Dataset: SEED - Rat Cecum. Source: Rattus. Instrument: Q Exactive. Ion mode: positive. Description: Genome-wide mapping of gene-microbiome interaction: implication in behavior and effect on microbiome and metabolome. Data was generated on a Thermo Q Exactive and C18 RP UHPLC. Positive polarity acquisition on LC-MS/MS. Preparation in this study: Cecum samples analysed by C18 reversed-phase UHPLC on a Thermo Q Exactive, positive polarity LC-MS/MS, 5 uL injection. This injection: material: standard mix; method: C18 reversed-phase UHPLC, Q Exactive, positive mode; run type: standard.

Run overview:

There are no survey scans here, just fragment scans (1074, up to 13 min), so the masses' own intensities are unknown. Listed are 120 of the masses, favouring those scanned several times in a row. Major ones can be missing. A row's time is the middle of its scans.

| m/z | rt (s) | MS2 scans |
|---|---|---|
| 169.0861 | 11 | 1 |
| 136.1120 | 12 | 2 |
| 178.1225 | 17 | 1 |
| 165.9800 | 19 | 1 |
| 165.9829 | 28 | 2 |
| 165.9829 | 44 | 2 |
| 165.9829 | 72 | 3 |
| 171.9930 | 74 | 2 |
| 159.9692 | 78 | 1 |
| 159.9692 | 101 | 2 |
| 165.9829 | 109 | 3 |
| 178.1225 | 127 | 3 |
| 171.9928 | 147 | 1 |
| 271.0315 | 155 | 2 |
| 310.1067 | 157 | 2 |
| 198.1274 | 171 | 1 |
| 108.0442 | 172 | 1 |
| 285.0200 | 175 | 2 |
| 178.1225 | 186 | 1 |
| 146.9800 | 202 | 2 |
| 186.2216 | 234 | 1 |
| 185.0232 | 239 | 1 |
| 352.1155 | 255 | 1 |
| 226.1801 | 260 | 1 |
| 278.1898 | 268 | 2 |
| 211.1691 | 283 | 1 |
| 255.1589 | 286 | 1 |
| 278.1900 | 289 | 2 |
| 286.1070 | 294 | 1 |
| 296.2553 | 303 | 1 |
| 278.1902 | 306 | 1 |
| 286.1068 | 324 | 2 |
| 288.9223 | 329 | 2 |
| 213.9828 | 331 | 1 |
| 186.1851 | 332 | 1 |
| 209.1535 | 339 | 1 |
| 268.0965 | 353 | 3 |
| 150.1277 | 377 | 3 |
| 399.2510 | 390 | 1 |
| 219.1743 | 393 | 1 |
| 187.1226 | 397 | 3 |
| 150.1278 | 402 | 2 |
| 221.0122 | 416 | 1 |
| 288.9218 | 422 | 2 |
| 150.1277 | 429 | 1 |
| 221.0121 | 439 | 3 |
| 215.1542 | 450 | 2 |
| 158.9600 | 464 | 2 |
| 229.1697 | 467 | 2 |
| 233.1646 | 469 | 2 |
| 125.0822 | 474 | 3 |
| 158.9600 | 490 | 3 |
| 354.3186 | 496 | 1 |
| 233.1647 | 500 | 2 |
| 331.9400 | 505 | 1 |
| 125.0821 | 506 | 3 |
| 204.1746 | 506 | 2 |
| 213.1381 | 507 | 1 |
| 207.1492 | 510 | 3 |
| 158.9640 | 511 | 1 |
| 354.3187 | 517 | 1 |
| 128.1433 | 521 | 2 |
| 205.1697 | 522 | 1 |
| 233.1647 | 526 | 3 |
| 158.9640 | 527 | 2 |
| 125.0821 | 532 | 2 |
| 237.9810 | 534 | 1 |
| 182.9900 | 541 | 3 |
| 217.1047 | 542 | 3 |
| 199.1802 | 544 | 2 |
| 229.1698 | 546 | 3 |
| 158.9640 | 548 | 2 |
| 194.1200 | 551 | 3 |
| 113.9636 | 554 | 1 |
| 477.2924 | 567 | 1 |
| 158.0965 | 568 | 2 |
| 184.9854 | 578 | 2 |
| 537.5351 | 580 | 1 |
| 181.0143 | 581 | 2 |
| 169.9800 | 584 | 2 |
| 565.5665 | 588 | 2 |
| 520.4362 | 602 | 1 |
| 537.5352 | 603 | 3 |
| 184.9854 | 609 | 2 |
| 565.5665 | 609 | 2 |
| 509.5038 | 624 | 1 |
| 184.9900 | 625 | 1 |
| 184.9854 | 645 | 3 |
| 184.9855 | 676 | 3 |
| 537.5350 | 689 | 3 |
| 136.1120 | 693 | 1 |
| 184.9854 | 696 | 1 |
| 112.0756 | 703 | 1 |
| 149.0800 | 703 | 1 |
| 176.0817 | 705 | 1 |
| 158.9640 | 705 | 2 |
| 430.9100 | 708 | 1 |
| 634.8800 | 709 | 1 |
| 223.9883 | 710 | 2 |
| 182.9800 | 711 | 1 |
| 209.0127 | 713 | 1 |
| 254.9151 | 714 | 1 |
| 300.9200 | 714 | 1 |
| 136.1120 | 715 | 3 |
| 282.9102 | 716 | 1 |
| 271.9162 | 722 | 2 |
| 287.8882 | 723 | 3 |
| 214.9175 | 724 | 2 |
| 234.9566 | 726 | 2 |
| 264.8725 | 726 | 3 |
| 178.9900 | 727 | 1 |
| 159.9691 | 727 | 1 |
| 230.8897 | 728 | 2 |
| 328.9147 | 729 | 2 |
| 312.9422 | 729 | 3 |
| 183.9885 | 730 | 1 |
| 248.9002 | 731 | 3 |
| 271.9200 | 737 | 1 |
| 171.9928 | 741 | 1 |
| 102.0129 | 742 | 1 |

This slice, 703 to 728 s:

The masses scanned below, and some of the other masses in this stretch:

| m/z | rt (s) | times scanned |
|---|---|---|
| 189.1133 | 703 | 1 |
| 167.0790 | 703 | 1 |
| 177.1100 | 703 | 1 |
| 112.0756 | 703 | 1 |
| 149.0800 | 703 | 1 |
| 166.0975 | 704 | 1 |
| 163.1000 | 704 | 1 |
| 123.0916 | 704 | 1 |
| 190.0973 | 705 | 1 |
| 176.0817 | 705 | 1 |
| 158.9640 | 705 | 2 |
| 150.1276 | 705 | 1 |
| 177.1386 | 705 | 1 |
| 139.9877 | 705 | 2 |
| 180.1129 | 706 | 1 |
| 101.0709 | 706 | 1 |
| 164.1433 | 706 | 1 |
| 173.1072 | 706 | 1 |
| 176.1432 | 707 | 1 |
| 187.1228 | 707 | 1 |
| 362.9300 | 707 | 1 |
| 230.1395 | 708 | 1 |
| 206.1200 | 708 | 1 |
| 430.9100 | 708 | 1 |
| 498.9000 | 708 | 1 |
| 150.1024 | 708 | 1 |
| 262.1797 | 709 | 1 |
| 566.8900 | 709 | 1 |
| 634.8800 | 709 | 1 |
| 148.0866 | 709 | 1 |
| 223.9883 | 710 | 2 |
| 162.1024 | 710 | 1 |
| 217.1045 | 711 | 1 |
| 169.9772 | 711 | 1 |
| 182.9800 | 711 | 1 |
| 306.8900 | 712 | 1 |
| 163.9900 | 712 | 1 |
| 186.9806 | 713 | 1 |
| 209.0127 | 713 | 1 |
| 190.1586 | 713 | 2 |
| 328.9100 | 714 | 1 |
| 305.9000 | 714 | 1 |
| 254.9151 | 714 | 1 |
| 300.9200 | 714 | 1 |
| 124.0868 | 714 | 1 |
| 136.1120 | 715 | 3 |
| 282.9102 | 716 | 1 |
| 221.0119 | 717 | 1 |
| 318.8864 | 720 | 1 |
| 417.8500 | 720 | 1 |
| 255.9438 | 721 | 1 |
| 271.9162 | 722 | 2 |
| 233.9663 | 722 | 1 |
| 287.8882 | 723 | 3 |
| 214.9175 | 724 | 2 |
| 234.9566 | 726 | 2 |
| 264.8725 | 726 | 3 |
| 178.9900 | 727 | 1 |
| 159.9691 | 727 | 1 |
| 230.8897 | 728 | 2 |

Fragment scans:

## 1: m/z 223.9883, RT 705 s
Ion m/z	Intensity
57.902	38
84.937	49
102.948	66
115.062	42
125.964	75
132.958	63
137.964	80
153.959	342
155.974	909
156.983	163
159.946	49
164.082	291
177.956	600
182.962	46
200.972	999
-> Reads as inorganic or metal-containing ion.

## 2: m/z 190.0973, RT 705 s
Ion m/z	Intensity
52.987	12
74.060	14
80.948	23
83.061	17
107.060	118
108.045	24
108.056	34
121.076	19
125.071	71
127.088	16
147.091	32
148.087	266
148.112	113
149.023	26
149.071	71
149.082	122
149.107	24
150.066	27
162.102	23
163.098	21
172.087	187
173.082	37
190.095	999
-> Precursor loses H2O to 172.087, C2H2O to 148.087, HNCO to 147.091.

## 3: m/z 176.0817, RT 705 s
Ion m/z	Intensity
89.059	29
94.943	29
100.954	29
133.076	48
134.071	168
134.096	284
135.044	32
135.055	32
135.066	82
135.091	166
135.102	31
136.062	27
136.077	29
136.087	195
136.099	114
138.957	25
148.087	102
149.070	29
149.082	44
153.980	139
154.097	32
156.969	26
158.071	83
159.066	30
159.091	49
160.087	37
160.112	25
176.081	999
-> Ion formula probably C9H10N3O+.

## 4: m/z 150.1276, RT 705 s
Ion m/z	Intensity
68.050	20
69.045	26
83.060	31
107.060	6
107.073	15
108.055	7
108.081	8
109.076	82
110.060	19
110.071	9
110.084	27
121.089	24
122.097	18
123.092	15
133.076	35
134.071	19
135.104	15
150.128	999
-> The ion is C10H16N+.

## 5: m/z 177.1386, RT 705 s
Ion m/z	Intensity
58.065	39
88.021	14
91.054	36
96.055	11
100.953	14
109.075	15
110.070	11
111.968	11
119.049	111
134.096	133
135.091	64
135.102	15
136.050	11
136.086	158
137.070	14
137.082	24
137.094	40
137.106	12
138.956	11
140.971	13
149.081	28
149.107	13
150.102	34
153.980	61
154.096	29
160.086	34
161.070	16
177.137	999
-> Ion formula probably C11H17N2+.

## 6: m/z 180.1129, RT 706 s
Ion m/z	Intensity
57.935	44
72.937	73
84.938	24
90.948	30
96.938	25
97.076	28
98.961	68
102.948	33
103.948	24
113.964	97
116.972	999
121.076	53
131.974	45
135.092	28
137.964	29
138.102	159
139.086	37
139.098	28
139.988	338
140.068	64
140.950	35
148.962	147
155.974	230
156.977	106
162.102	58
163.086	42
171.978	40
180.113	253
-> Ion formula probably C9H14N3O+. Much of the strong signal is not assigned to this ion.

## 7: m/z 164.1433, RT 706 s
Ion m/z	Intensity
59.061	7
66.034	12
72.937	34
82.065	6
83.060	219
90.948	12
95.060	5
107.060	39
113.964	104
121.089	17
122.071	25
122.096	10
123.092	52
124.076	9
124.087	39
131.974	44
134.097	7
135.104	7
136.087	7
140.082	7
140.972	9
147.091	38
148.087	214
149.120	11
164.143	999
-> Ion formula probably C11H18N+.

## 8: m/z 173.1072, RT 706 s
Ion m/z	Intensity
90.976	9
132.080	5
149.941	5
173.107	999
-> Ion formula probably C11H13N2+.

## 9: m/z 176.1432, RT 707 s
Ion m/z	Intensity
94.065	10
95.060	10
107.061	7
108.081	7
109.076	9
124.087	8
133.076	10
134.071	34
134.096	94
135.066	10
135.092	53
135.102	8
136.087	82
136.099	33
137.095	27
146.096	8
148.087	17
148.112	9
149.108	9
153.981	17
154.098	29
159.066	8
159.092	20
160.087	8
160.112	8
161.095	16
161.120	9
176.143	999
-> The ion is C12H18N+. This scan alone may not settle the call.

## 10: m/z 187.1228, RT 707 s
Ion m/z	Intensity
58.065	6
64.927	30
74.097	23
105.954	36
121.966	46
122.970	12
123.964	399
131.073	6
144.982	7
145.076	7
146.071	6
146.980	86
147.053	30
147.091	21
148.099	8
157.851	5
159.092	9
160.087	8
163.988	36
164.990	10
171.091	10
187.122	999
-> Ion formula probably C12H15N2+.

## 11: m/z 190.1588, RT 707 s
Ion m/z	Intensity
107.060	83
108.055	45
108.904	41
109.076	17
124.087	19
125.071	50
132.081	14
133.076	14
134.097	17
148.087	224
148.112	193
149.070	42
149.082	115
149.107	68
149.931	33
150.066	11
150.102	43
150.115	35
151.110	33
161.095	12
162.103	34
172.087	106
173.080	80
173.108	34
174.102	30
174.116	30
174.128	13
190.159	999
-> The ion is C13H20N+. This scan alone may not settle the call.

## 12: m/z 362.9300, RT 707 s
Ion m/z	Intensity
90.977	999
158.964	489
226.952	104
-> Reads as salt cluster ion.

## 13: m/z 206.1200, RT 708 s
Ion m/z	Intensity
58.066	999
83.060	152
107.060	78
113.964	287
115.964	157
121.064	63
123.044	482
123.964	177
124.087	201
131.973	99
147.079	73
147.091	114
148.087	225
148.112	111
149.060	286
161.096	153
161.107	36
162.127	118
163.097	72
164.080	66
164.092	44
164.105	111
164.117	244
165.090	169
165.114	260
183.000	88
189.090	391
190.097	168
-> No confident match or formula.

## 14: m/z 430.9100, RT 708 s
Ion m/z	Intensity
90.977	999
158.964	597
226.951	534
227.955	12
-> Reads as salt cluster ion.

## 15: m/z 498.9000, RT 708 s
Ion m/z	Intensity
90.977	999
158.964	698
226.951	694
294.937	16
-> Reads as salt cluster ion.

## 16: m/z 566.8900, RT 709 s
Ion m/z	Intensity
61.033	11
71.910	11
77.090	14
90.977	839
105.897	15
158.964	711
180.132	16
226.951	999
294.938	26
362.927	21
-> Reads as salt cluster ion.

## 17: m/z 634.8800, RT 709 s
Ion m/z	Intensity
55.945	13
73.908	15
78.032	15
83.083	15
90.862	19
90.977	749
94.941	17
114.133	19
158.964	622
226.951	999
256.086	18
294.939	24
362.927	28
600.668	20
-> Reads as salt cluster ion.

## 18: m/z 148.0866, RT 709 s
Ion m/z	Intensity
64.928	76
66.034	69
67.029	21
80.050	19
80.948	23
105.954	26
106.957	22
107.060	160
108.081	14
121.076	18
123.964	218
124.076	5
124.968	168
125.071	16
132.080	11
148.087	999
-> The ion is C8H10N3+. Possibly formed in the source.

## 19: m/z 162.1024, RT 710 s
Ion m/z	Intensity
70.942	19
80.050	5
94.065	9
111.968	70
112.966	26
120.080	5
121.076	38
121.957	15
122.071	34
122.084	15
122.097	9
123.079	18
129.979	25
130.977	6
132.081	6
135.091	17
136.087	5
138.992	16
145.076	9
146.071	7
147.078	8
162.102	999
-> The ion is C9H12N3+.

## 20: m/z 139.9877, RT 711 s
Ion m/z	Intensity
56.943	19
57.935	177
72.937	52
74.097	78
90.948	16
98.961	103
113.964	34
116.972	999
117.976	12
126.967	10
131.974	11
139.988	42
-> Likely nickel adduct ion: NiC4H6N2+.

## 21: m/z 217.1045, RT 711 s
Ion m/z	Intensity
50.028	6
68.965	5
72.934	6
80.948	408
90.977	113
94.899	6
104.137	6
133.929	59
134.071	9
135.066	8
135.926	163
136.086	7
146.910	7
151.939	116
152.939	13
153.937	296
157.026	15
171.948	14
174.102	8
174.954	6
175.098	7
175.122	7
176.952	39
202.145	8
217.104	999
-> Reads as inorganic or metal-containing ion.

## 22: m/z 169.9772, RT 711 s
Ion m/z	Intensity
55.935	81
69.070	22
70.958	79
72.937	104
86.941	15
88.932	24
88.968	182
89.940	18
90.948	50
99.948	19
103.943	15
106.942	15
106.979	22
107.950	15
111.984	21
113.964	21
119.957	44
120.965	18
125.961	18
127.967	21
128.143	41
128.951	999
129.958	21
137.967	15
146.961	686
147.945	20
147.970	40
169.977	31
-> Reads as inorganic or metal-containing ion.

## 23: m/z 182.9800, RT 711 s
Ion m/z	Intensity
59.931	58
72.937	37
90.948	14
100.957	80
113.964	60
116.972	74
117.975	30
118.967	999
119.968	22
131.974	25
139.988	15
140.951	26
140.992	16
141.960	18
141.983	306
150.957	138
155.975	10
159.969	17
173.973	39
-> Reads as inorganic or metal-containing ion.

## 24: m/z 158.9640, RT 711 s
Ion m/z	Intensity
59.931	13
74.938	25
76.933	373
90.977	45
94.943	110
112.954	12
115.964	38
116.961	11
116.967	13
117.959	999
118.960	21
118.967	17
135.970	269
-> Reads as salt cluster ion.

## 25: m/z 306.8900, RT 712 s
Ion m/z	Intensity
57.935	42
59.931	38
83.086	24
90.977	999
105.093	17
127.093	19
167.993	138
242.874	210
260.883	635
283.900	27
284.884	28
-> Reads as inorganic or metal-containing ion.

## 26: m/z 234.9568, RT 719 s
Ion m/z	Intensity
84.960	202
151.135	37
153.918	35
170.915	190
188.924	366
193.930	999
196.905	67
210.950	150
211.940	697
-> Reads as inorganic or metal-containing ion.

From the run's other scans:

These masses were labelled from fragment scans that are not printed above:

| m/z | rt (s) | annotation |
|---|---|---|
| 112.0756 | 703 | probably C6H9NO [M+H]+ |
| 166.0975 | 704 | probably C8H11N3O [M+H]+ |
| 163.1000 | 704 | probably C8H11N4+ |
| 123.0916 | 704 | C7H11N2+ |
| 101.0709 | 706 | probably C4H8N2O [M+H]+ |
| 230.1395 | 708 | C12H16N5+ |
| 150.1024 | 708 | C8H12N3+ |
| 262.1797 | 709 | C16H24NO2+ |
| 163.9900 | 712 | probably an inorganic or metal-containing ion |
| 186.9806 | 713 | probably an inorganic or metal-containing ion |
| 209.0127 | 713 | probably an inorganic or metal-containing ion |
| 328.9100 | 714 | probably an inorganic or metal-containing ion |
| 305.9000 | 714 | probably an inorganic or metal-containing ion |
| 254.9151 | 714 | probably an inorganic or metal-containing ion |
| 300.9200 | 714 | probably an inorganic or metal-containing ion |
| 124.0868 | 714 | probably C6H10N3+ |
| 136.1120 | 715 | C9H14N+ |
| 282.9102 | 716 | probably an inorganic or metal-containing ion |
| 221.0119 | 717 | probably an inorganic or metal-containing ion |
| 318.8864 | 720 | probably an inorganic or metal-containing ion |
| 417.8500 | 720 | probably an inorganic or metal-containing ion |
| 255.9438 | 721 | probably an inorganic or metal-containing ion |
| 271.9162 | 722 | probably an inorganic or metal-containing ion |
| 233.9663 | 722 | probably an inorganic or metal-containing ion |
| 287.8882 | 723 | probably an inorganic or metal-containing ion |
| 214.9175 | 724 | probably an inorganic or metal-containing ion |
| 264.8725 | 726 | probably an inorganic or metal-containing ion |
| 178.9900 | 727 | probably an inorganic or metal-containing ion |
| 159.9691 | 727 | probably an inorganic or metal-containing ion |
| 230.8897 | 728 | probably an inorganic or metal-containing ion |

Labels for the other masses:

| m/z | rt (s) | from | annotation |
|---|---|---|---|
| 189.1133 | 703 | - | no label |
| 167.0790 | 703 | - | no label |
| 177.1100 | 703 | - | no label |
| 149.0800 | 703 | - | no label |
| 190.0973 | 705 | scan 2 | no label |
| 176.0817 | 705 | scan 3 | tentatively C9H10N3O+ |
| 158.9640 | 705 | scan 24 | probably a salt cluster ion |
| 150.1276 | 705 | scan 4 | probably C10H16N+ |
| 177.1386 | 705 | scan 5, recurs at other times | tentatively C11H17N2+ (perhaps background, or a peak's tail) |
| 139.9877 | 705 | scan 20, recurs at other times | probably a nickel adduct ion (perhaps background, or a peak's tail) |
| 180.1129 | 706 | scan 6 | tentatively C9H14N3O+ (the spectrum may be mixed) |
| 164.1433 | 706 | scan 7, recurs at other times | tentatively C11H18N+ (perhaps background, or a peak's tail) |
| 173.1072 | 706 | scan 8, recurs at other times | tentatively C11H13N2+ (perhaps background, or a peak's tail) |
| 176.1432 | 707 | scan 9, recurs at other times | probably C12H18N+ (perhaps background, or a peak's tail) |
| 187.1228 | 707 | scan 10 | tentatively C12H15N2+ |
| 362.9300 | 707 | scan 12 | probably a salt cluster ion |
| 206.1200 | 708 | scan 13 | no label |
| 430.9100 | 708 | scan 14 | probably a salt cluster ion |
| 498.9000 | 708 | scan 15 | probably a salt cluster ion |
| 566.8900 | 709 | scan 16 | probably a salt cluster ion |
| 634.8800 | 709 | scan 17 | probably a salt cluster ion |
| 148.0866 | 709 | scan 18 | probably C8H10N3+ |
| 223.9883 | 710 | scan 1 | probably an inorganic or metal-containing ion |
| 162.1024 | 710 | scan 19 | probably C9H12N3+ |
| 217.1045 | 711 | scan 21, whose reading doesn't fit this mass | no label |
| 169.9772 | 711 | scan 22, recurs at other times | probably an inorganic or metal-containing ion (perhaps background, or a peak's tail) |
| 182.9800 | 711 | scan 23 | probably an inorganic or metal-containing ion |
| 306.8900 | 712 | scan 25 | probably an inorganic or metal-containing ion |
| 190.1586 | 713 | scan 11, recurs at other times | probably C13H20N+ (perhaps background, or a peak's tail) |
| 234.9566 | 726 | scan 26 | probably an inorganic or metal-containing ion |